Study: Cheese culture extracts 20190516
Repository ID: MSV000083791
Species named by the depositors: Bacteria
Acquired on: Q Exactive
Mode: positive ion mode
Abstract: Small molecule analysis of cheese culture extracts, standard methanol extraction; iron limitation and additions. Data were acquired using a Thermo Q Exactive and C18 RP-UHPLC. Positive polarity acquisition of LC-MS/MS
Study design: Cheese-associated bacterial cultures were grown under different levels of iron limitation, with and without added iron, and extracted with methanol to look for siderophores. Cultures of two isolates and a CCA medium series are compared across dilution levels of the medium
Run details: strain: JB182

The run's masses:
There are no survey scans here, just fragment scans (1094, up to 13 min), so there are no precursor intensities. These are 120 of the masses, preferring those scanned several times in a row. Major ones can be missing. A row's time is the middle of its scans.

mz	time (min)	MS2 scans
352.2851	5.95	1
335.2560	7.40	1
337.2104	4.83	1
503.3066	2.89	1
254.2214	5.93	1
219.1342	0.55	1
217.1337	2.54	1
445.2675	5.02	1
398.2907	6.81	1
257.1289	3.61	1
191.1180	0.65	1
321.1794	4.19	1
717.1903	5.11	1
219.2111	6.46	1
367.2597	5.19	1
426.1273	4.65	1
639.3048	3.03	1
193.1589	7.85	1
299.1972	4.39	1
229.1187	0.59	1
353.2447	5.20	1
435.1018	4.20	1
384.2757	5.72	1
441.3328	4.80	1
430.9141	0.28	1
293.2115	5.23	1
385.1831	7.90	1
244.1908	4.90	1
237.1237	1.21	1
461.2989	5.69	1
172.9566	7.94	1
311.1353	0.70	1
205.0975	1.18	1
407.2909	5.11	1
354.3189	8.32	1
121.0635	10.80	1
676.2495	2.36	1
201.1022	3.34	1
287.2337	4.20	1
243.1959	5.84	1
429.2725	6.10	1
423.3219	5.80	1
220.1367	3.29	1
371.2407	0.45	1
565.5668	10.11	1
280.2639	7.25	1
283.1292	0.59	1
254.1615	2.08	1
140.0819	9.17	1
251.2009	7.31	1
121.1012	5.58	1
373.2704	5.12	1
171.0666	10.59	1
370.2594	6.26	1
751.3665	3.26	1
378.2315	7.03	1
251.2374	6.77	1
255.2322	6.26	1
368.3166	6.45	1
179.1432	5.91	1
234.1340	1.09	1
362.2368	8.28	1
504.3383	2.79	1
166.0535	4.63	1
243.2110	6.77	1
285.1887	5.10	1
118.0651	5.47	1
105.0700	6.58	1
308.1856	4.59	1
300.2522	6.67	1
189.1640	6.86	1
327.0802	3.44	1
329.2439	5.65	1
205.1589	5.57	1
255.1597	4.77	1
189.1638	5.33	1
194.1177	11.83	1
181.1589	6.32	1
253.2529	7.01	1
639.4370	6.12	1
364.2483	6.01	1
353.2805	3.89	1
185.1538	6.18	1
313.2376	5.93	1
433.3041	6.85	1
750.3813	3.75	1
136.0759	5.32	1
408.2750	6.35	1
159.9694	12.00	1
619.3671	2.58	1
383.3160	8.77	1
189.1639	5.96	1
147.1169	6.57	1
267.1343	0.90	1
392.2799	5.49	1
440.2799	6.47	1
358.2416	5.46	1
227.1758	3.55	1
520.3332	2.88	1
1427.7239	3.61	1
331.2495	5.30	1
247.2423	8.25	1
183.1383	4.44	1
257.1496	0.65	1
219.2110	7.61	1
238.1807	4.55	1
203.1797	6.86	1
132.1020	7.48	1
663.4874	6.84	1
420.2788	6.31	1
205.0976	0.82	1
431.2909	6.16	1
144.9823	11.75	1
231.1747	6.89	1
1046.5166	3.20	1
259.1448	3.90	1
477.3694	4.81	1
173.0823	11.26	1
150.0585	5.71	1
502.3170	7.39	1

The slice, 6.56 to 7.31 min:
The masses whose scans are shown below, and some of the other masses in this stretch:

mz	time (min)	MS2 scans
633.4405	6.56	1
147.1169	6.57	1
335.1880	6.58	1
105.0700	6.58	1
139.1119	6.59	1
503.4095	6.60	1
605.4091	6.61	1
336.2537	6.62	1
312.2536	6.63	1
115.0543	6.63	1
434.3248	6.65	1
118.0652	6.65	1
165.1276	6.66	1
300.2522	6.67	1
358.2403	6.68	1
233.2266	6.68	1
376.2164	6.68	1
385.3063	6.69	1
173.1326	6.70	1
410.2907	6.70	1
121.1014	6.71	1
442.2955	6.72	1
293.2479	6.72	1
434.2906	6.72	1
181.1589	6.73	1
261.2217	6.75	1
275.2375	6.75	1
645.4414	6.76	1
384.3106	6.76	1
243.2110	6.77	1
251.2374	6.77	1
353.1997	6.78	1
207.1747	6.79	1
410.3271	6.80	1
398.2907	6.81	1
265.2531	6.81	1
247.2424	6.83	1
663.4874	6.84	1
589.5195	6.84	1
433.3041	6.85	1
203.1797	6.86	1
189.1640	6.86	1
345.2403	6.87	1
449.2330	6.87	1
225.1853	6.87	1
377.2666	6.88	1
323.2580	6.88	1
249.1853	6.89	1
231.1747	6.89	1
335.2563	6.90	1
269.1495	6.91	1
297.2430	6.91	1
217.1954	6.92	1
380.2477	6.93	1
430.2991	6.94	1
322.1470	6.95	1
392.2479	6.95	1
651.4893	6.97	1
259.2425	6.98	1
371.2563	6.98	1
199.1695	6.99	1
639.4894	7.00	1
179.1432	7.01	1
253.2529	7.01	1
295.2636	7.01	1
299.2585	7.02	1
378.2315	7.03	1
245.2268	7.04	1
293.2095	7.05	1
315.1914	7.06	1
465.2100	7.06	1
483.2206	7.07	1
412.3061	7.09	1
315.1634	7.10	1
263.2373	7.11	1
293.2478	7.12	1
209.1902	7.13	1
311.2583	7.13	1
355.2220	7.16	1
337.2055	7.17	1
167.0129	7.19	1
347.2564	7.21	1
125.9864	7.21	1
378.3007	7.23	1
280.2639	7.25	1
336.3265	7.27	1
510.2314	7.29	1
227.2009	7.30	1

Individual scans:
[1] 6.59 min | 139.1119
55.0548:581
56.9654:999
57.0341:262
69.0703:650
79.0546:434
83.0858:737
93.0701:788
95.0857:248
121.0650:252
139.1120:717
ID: The ion is C9H15O+. Estimated probability 1.00.
Peaks:
- 55.0548: C4H7+
- 57.0341: C3H5O+
- 69.0703: C5H9+
- 79.0546: C6H7+
- 83.0858: C6H11+
- 93.0701: C7H9+
- 95.0857: C7H11+
- 139.1120: C9H15O+ (precursor)
Candidates, with the chance of each:
- Trans,cis-2,6-Nonadienal, CCC=CCCC=CC=O as [M+H]+ (0.08)
- 4-Hydroxynonenal, CCCCCC(O)C=CC=O as [M+H-H2O]+ (0.05)
- 2-prop-2-enylcyclohexan-1-one, C=CCC1CCCCC1=O as [M+H]+ (0.03)
- not listed (0.84)

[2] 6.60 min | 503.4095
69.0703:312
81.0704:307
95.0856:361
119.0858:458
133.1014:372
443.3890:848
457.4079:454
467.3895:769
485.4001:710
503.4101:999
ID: The ion is C32H55O4+. Estimated probability 0.96.
Peaks:
- 69.0703: C5H9+
- 81.0704: C6H9+
- 95.0856: C7H11+
- 119.0858: C9H11+
- 133.1014: C10H13+
- 443.3890: C30H51O2+
- 467.3895: C32H51O2+
- 485.4001: C32H53O3+
- 503.4101: C32H55O4+ (precursor)

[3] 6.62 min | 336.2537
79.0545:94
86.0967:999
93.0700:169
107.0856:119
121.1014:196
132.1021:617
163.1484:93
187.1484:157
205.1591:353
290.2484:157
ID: C20H34NO3+; most likely C20H33NO3 as [M+H]+. No structure assigned. Estimated probability 0.91. Class: Carboxylic acids and derivatives.
Peaks:
- 79.0545: C6H7+
- 86.0967: C5H12N+
- 93.0700: C7H9+
- 107.0856: C8H11+
- 121.1014: C9H13+
- 132.1021: C6H14NO2+
- 163.1484: C12H19+
- 187.1484: C14H19+
- 205.1591: C14H21O+
- 290.2484: C19H32NO+

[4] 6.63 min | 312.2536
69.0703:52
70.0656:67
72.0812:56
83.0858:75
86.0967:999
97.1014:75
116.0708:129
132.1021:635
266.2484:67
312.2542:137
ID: Likely the lipid FA 12:1 amide of leucine (C18H33NO3, [M+H]+). Estimated probability 0.74.
Peaks:
- 69.0703: C5H9+
- 70.0656: C4H8N+
- 72.0812: C4H10N+
- 83.0858: C6H11+
- 86.0967: C5H12N+
- 97.1014: C7H13+
- 116.0708: C5H10NO2+
- 132.1021: C6H14NO2+
- 266.2484: C17H32NO+
- 312.2542: C18H34NO3+ (precursor)

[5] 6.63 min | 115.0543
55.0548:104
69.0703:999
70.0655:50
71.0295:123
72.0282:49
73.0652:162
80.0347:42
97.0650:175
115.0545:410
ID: No confident formula. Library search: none.

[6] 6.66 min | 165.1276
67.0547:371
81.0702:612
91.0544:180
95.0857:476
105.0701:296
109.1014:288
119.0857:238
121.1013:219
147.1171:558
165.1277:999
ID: The ion is C11H17O+. Estimated probability 1.00. Class: Organooxygen compounds.
Peaks:
- 67.0547: C5H7+
- 81.0702: C6H9+
- 91.0544: C7H7+
- 95.0857: C7H11+
- 105.0701: C8H9+
- 109.1014: C8H13+
- 119.0857: C9H11+
- 121.1013: C9H13+
- 147.1171: C11H15+
- 165.1277: C11H17O+ (precursor)

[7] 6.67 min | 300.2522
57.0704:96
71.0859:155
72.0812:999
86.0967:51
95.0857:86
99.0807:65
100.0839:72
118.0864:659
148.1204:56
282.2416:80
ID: C17H34NO3+; most likely C17H33NO3 as [M+H]+. No structure assigned. Estimated probability 0.95. Class: Carboxylic acids and derivatives.
Peaks:
- 57.0704: C4H9+
- 71.0859: C5H11+
- 72.0812: C4H10N+
- 86.0967: C5H12N+
- 95.0857: C7H11+
- 99.0807: C6H11O+
- 118.0864: C5H12NO2+
Candidates for C17H33NO3 [M+H]+, with the chance of each:
- 2-(dodecanoylamino)pentanoic acid, CCCCCCCCCCCC(=O)NC(CCC)C(=O)O (0.23)
- Val-C12:0, CCCCCCCCCCCC(=O)NC(C(=O)O)C(C)C (0.13)
- not listed (0.64)

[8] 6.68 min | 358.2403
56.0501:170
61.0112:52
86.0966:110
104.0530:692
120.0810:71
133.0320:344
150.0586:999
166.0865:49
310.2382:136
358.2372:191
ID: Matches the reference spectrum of FA 14:1 amide of methionine: C19H35NO3S, ion [M+H]+. The chain is known only by its carbons and double bonds.
Peaks:
- 56.0501: C3H6N+
- 61.0112: C2H5S+
- 86.0966: C5H12N+
- 104.0530: C4H10NS+
- 120.0810: C8H10N+
- 133.0320: C5H9O2S+
- 150.0586: C5H12NO2S+
- 166.0865: C9H12NO2+
- 310.2382: C18H32NO3+

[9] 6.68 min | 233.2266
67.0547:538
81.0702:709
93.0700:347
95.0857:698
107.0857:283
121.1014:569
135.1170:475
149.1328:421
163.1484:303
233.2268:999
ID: The ion is C17H29+. Estimated probability 1.00.
Peaks:
- 67.0547: C5H7+
- 81.0702: C6H9+
- 93.0700: C7H9+
- 95.0857: C7H11+
- 107.0857: C8H11+
- 121.1014: C9H13+
- 135.1170: C10H15+
- 149.1328: C11H17+
- 163.1484: C12H19+
- 233.2268: C17H29+ (precursor)

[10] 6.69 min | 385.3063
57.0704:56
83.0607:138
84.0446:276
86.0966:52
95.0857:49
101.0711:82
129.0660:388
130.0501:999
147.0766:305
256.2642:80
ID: Gln-C16:0, C21H40N2O4, [M+H]+, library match (level 2). SMILES CCCCCCCCCCCCCCCC(=O)NC(CCC(N)=O)C(=O)O Branching and double-bond position are not determined by this spectrum.
Peaks:
- 83.0607: C4H7N2+
- 84.0446: C4H6NO+
- 95.0857: C7H11+
- 101.0711: C4H9N2O+
- 129.0660: C5H9N2O2+
- 130.0501: C5H8NO3+
- 147.0766: C5H11N2O3+
- 256.2642: C16H34NO+

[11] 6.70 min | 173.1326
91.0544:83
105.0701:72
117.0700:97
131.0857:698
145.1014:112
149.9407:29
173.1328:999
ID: The ion is C13H17+. Estimated probability 0.99.
Peaks:
- 91.0544: C7H7+
- 105.0701: C8H9+
- 117.0700: C9H9+
- 131.0857: C10H11+
- 145.1014: C11H13+
- 173.1328: C13H17+ (precursor)

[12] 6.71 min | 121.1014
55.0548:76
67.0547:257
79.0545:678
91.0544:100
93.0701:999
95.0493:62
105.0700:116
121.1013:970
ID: The ion is C9H13+. May be an in-source fragment. Estimated probability 1.00.
Peaks:
- 55.0548: C4H7+
- 67.0547: C5H7+
- 79.0545: C6H7+
- 91.0544: C7H7+
- 93.0701: C7H9+
- 105.0700: C8H9+
- 121.1013: C9H13+ (precursor)

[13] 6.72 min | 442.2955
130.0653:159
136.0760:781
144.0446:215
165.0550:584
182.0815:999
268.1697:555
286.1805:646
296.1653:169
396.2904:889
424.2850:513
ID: The ion is C27H40NO4+. Estimated probability 1.00. Class: Carboxylic acids and derivatives.
Peaks:
- 130.0653: C9H8N+
- 136.0760: C8H10NO+
- 144.0446: C9H6NO+
- 165.0550: C9H9O3+
- 182.0815: C9H12NO3+
- 268.1697: C18H22NO+
- 286.1805: C18H24NO2+
- 296.1653: C19H22NO2+
- 396.2904: C26H38NO2+
- 424.2850: C27H38NO3+

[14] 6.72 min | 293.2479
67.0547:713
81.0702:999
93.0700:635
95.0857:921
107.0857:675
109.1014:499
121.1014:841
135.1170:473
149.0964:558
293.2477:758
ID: Tentatively the lipid FA 18:3 methyl ester (C19H32O2, [M+H]+). Estimated probability 0.56.
Peaks:
- 67.0547: C5H7+
- 81.0702: C6H9+
- 93.0700: C7H9+
- 95.0857: C7H11+
- 107.0857: C8H11+
- 109.1014: C8H13+
- 121.1014: C9H13+
- 135.1170: C10H15+
- 149.0964: C10H13O+
- 293.2477: C19H33O2+ (precursor)

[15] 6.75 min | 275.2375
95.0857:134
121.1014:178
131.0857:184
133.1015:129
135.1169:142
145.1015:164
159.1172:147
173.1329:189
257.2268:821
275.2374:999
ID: Appears at about the same time as scan 14, and together they fit one molecule, C19H32O2, as [M+H]+ there and [M+H-H2O]+ here. That would make the ion C19H31O+.
Peaks:
- 95.0857: C7H11+
- 121.1014: C9H13+
- 131.0857: C10H11+
- 133.1015: C10H13+
- 135.1169: C10H15+
- 145.1015: C11H13+
- 159.1172: C12H15+
- 173.1329: C13H17+
- 257.2268: C19H29+
- 275.2374: C19H31O+ (precursor)

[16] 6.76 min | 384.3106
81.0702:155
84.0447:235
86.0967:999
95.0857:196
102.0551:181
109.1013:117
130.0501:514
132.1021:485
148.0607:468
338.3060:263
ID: Tentative composition C22H42NO4+. Estimated probability 0.85.
Peaks:
- 81.0702: C6H9+
- 84.0447: C4H6NO+
- 86.0967: C5H12N+
- 95.0857: C7H11+
- 102.0551: C4H8NO2+
- 109.1013: C8H13+
- 130.0501: C5H8NO3+
- 132.1021: C6H14NO2+
- 148.0607: C5H10NO4+
- 338.3060: C21H40NO2+

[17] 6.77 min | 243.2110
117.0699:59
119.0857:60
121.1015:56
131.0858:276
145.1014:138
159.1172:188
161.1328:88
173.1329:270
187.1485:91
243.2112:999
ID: The ion is C18H27+. Estimated probability 1.00.
Peaks:
- 117.0699: C9H9+
- 119.0857: C9H11+
- 121.1015: C9H13+
- 131.0858: C10H11+
- 145.1014: C11H13+
- 159.1172: C12H15+
- 161.1328: C12H17+
- 173.1329: C13H17+
- 187.1485: C14H19+
- 243.2112: C18H27+ (precursor)

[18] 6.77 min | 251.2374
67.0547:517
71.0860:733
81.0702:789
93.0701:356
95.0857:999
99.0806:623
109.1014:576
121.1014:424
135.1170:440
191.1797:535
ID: The ion is C17H31O+. Estimated probability 1.00.
Peaks:
- 67.0547: C5H7+
- 71.0860: C5H11+
- 81.0702: C6H9+
- 93.0701: C7H9+
- 95.0857: C7H11+
- 99.0806: C6H11O+
- 109.1014: C8H13+
- 121.1014: C9H13+
- 135.1170: C10H15+
- 191.1797: C14H23+

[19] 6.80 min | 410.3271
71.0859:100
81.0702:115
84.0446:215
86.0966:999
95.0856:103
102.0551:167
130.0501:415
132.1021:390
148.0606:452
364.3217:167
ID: C24H44NO4+; most likely C24H43NO4 as [M+H]+. No structure assigned. Estimated probability 0.88. Class: Carboxylic acids and derivatives.
Peaks:
- 71.0859: C5H11+
- 81.0702: C6H9+
- 84.0446: C4H6NO+
- 86.0966: C5H12N+
- 95.0856: C7H11+
- 102.0551: C4H8NO2+
- 130.0501: C5H8NO3+
- 132.1021: C6H14NO2+
- 148.0606: C5H10NO4+
- 364.3217: C23H42NO2+

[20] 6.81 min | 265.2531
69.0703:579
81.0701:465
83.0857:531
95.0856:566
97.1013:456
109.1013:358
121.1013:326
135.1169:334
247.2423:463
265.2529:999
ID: The ion is C18H33O+. Estimated probability 1.00.
Peaks:
- 69.0703: C5H9+
- 81.0701: C6H9+
- 83.0857: C6H11+
- 95.0856: C7H11+
- 97.1013: C7H13+
- 109.1013: C8H13+
- 121.1013: C9H13+
- 135.1169: C10H15+
- 247.2423: C18H31+
- 265.2529: C18H33O+ (precursor)

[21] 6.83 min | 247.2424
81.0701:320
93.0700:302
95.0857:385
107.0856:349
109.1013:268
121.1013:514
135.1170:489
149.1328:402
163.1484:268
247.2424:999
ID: The ion is C18H31+. Estimated probability 1.00.
Peaks:
- 81.0701: C6H9+
- 93.0700: C7H9+
- 95.0857: C7H11+
- 107.0856: C8H11+
- 109.1013: C8H13+
- 121.1013: C9H13+
- 135.1170: C10H15+
- 149.1328: C11H17+
- 163.1484: C12H19+
- 247.2424: C18H31+ (precursor)

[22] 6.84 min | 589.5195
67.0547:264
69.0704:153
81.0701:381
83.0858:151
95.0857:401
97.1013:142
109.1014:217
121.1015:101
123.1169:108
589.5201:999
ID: C38H69O4+; most likely C38H70O5 as [M+H-H2O]+. No structure assigned. Estimated probability 0.84. Class: Glycerolipids.
Peaks:
- 67.0547: C5H7+
- 69.0704: C5H9+
- 81.0701: C6H9+
- 83.0858: C6H11+
- 95.0857: C7H11+
- 97.1013: C7H13+
- 109.1014: C8H13+
- 121.1015: C9H13+
- 123.1169: C9H15+
- 589.5201: C38H69O4+ (precursor)

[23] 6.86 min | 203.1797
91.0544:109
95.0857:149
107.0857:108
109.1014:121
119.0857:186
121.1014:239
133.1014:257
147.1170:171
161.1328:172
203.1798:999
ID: The ion is C15H23+. Estimated probability 1.00.
Peaks:
- 91.0544: C7H7+
- 95.0857: C7H11+
- 107.0857: C8H11+
- 109.1014: C8H13+
- 119.0857: C9H11+
- 121.1014: C9H13+
- 133.1014: C10H13+
- 147.1170: C11H15+
- 161.1328: C12H17+
- 203.1798: C15H23+ (precursor)

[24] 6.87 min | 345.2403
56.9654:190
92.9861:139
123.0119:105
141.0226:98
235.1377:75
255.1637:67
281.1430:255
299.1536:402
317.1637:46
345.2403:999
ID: Tentative composition C20H34NaO3+. Another ion of the same compound would help confirm this. Much of the strong signal is not assigned to this ion.

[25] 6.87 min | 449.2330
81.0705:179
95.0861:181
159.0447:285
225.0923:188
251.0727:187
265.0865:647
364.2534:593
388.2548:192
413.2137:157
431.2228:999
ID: Tentative composition C28H33O5+. Estimated probability 0.87.
Peaks:
- 81.0705: C6H9+
- 95.0861: C7H11+
- 159.0447: C10H7O2+
- 225.0923: C15H13O2+
- 265.0865: C17H13O3+
- 431.2228: C28H31O4+

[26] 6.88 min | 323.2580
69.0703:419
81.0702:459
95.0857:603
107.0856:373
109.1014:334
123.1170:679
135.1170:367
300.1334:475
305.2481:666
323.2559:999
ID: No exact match. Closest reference: FA 18:2;O ([M+H]+ 297.2424), shifted by +26.0157 (+C2H2). So [M+H]+ of C20H34O3. Treat the relationship as a lead only.
Peaks:
- 69.0703: C5H9+
- 81.0702: C6H9+
- 95.0857: C7H11+
- 107.0856: C8H11+
- 109.1014: C8H13+
- 123.1170: C9H15+
- 135.1170: C10H15+
- 305.2481: C20H33O2+
- 323.2559: C20H35O3+ (precursor)

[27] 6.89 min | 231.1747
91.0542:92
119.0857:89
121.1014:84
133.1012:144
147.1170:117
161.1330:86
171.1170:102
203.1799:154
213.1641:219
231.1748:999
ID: The ion is C16H23O+. Estimated probability 1.00.
Peaks:
- 91.0542: C7H7+
- 119.0857: C9H11+
- 121.1014: C9H13+
- 133.1012: C10H13+
- 147.1170: C11H15+
- 161.1330: C12H17+
- 171.1170: C13H15+
- 203.1799: C15H23+
- 213.1641: C16H21+
- 231.1748: C16H23O+ (precursor)

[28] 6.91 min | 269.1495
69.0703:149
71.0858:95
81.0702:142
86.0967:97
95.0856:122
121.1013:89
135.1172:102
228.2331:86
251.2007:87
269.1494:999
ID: By mass alone: 135.1172 C10H15+, 121.1013 C9H13+, 95.0856 C7H11+, 86.0967 C5H12N+, 81.0702 C6H9+, 71.0858 C5H11+, 69.0703 C5H9+. Commonly read as 86.0967 (leucine or isoleucine immonium), though other structures fit. Tentative formulas, best first: C13H21N2O4+, score 0.21. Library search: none.

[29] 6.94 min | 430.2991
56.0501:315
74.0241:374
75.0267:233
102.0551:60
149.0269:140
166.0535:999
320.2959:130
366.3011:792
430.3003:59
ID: C23H44NO4S+; most likely C23H43NO4S as [M+H]+. No structure assigned. Estimated probability 0.99. Class: Carboxylic acids and derivatives.
Peaks:
- 56.0501: C3H6N+
- 74.0241: C2H4NO2+
- 75.0267: C3H7S+
- 102.0551: C4H8NO2+
- 149.0269: C5H9O3S+
- 166.0535: C5H12NO3S+
- 320.2959: C21H38NO+
- 366.3011: C22H40NO3+
- 430.3003: C23H44NO4S+ (precursor)

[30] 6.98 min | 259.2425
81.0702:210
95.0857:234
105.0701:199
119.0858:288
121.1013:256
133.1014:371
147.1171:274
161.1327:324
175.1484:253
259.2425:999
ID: The ion is C19H31+. Estimated probability 0.95.
Peaks:
- 81.0702: C6H9+
- 95.0857: C7H11+
- 105.0701: C8H9+
- 119.0858: C9H11+
- 121.1013: C9H13+
- 133.1014: C10H13+
- 147.1171: C11H15+
- 161.1327: C12H17+
- 175.1484: C13H19+
- 259.2425: C19H31+ (precursor)

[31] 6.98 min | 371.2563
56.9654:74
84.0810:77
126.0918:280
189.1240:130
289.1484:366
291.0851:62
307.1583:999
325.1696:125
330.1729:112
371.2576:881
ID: The ion is C22H36NaO3+. Another ion of the same compound would help confirm this. Much of the strong signal is not assigned to this ion.

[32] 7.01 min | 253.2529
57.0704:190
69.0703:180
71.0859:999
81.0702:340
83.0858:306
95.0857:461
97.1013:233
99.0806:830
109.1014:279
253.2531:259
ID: The ion is C17H33O+. Estimated probability 1.00.
Peaks:
- 57.0704: C4H9+
- 69.0703: C5H9+
- 71.0859: C5H11+
- 81.0702: C6H9+
- 83.0858: C6H11+
- 95.0857: C7H11+
- 97.1013: C7H13+
- 99.0806: C6H11O+
- 109.1014: C8H13+
- 253.2531: C17H33O+ (precursor)

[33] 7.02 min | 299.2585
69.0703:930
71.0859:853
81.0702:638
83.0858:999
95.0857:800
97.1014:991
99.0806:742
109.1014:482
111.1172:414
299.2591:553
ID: The ion is C18H35O3+. Estimated probability 1.00.
Peaks:
- 69.0703: C5H9+
- 71.0859: C5H11+
- 81.0702: C6H9+
- 83.0858: C6H11+
- 95.0857: C7H11+
- 97.1014: C7H13+
- 99.0806: C6H11O+
- 109.1014: C8H13+
- 111.1172: C8H15+
- 299.2591: C18H35O3+ (precursor)

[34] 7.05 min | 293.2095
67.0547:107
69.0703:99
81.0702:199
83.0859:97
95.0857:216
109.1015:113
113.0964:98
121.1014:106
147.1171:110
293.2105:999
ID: By mass alone: 147.1171 C11H15+, 121.1014 C9H13+, 113.0964 C7H13O+, 109.1015 C8H13+, 95.0857 C7H11+, 83.0859 C6H11+, 81.0702 C6H9+, 69.0703 C5H9+, 67.0547 C5H7+. Tentative formulas, best first: C16H30NaO3+, score 0.08. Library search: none.

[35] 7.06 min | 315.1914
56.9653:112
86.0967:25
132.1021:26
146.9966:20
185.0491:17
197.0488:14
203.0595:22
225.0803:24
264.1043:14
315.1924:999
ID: By mass alone: 132.1021 C6H14NO2+, 86.0967 C5H12N+. Commonly read as 86.0967 (leucine or isoleucine immonium), though other structures fit. No confident formula. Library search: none.

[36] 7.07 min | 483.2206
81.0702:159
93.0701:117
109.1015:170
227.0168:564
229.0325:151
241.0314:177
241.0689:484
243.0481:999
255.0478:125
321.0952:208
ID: By mass alone: 109.1015 C8H13+, 93.0701 C7H9+, 81.0702 C6H9+. Tentative formulas, best first: C22H36NaO10+, score 0.40. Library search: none.

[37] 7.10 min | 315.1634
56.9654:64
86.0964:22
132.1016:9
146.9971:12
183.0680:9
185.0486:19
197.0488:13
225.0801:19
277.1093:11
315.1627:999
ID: By mass alone: 132.1016 C6H14NO2+, 86.0964 C5H12N+. Commonly read as 86.0964 (leucine or isoleucine immonium), though other structures fit. No confident formula. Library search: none.

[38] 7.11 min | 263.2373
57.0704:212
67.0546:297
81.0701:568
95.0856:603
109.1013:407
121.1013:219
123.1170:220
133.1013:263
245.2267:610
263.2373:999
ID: The ion is C18H31O+. Estimated probability 1.00. Class: Fatty Acyls.
Peaks:
- 57.0704: C4H9+
- 67.0546: C5H7+
- 81.0701: C6H9+
- 95.0856: C7H11+
- 109.1013: C8H13+
- 121.1013: C9H13+
- 123.1170: C9H15+
- 133.1013: C10H13+
- 245.2267: C18H29+
- 263.2373: C18H31O+ (precursor)

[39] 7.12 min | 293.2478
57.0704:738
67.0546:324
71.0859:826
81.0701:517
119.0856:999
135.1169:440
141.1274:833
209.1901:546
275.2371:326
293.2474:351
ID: The ion is C19H33O2+. Estimated probability 0.98.
Peaks:
- 57.0704: C4H9+
- 67.0546: C5H7+
- 71.0859: C5H11+
- 81.0701: C6H9+
- 119.0856: C9H11+
- 135.1169: C10H15+
- 141.1274: C9H17O+
- 209.1901: C14H25O+
- 275.2371: C19H31O+
- 293.2474: C19H33O2+ (precursor)

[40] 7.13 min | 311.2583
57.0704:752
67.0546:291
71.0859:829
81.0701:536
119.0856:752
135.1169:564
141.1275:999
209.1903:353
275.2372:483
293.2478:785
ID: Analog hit: 8-hydroxy-8-(3-octyloxiran-2-yl)octanoic acid | CCCCCCCCC1OC1C(O)CCCCCCC(=O)O | [M+H-H2O]+ | delta +14.0157 | +CH2. That gives C19H35O3+. The formula is firmer than the structure.
Peaks:
- 57.0704: C4H9+
- 67.0546: C5H7+
- 71.0859: C5H11+
- 81.0701: C6H9+
- 119.0856: C9H11+
- 135.1169: C10H15+
- 141.1275: C9H17O+
- 275.2372: C19H31O+
- 293.2478: C19H33O2+

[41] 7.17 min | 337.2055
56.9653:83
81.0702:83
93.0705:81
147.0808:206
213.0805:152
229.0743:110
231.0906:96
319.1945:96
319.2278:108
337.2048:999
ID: Precursor loses H2O to 319.1945. By mass alone: 93.0705 C7H9+, 81.0702 C6H9+. No confident formula. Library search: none.

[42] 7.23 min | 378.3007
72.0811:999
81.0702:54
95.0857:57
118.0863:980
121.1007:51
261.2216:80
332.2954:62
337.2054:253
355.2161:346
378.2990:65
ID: The ion is C23H40NO3+. Estimated probability 1.00. Class: Carboxylic acids and derivatives.
Peaks:
- 72.0811: C4H10N+
- 81.0702: C6H9+
- 95.0857: C7H11+
- 118.0863: C5H12NO2+
- 121.1007: C9H13+
- 261.2216: C18H29O+
- 332.2954: C22H38NO+
- 378.2990: C23H40NO3+ (precursor)

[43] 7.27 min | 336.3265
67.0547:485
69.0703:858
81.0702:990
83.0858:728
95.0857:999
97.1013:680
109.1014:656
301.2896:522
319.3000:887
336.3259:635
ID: Tentatively the lipid FA 22:2 amide (C22H41NO, [M+H]+). Estimated probability 0.91.
Peaks:
- 67.0547: C5H7+
- 69.0703: C5H9+
- 81.0702: C6H9+
- 83.0858: C6H11+
- 95.0857: C7H11+
- 97.1013: C7H13+
- 109.1014: C8H13+
- 301.2896: C22H37+
- 319.3000: C22H39O+
- 336.3259: C22H42NO+ (precursor)

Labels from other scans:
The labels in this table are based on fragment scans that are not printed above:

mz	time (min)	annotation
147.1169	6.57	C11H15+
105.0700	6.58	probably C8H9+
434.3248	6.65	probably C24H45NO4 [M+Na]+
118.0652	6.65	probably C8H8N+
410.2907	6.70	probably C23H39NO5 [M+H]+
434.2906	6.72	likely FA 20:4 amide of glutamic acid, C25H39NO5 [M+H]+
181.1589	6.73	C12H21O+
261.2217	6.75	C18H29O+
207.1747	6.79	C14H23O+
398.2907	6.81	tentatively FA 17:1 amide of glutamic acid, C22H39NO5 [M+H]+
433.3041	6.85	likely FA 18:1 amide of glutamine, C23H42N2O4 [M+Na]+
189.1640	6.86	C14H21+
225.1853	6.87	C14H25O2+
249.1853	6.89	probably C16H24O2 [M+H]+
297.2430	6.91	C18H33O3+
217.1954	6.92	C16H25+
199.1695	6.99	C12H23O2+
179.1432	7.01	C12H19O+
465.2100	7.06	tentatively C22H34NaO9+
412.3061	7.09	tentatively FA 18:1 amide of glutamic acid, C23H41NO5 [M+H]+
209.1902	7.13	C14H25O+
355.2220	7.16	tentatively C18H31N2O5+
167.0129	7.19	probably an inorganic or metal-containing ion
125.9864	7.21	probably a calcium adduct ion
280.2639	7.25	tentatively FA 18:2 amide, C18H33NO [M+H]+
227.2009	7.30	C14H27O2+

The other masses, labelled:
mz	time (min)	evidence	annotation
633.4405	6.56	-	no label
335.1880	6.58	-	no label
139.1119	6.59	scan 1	C9H15O+
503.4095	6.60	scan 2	C32H55O4+
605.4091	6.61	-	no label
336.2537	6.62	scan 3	probably C20H33NO3 [M+H]+
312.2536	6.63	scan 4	likely FA 12:1 amide of leucine, C18H33NO3 [M+H]+
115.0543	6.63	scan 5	no label
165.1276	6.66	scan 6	C11H17O+
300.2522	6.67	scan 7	probably C17H33NO3 [M+H]+
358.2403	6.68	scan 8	putatively FA 14:1 amide of methionine, C19H35NO3S [M+H]+
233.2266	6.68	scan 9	C17H29+
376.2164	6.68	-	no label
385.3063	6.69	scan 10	putatively Gln-C16:0 or an isomer, C21H40N2O4 [M+H]+
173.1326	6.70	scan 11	C13H17+
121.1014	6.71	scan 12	C9H13+
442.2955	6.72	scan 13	C27H40NO4+
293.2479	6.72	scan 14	tentatively FA 18:3 methyl ester, C19H32O2 [M+H]+
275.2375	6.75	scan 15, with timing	probably [M+H-H2O]+ of the molecule that gives 293.2479 (tentatively FA 18:3 methyl ester)
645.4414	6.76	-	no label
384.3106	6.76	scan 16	tentatively C22H42NO4+
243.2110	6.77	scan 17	C18H27+
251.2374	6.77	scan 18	C17H31O+
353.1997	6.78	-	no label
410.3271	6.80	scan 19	probably C24H43NO4 [M+H]+
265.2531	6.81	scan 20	C18H33O+
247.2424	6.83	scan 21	C18H31+
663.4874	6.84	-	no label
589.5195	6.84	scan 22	probably C38H70O5 [M+H-H2O]+
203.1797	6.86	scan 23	C15H23+
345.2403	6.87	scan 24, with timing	probably [M+Na]+ of the molecule that gives 323.2580 (C20H34O3)
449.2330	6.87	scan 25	tentatively C28H33O5+
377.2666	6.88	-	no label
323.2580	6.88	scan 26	probably C20H34O3 [M+H]+
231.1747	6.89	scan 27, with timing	probably [M+H-H2O]+ of the molecule that gives 249.1853 (C16H24O2)
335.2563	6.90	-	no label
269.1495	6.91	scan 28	no label
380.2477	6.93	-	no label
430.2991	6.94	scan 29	probably C23H43NO4S [M+H]+
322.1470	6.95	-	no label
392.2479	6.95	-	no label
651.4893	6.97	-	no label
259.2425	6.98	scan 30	C19H31+
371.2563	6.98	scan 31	probably C22H36NaO3+ (the spectrum may be mixed)
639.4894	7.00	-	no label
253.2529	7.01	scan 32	C17H33O+
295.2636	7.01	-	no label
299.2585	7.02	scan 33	C18H35O3+
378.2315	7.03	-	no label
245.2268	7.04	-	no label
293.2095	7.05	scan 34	no label
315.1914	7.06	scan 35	no label
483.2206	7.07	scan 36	no label
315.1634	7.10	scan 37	no label
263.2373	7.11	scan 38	C18H31O+
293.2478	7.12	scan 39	C19H33O2+
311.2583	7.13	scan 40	C19H35O3+
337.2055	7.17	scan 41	no label
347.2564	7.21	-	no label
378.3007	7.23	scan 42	C23H40NO3+
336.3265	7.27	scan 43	tentatively FA 22:2 amide, C22H41NO [M+H]+, usually a lab contaminant
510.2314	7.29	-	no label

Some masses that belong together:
- At 6.72 min, 2 masses probably come from one molecule, tentatively FA 18:3 methyl ester (C19H32O2): 293.2479 [M+H]+ and 275.2375 [M+H-H2O]+.
- At 6.88 min, 2 masses probably come from one molecule, C20H34O3: 323.2580 [M+H]+ and 345.2403 [M+Na]+.
- At 6.89 min, 2 masses probably come from one molecule, C16H24O2: 249.1853 [M+H]+ and 231.1747 [M+H-H2O]+.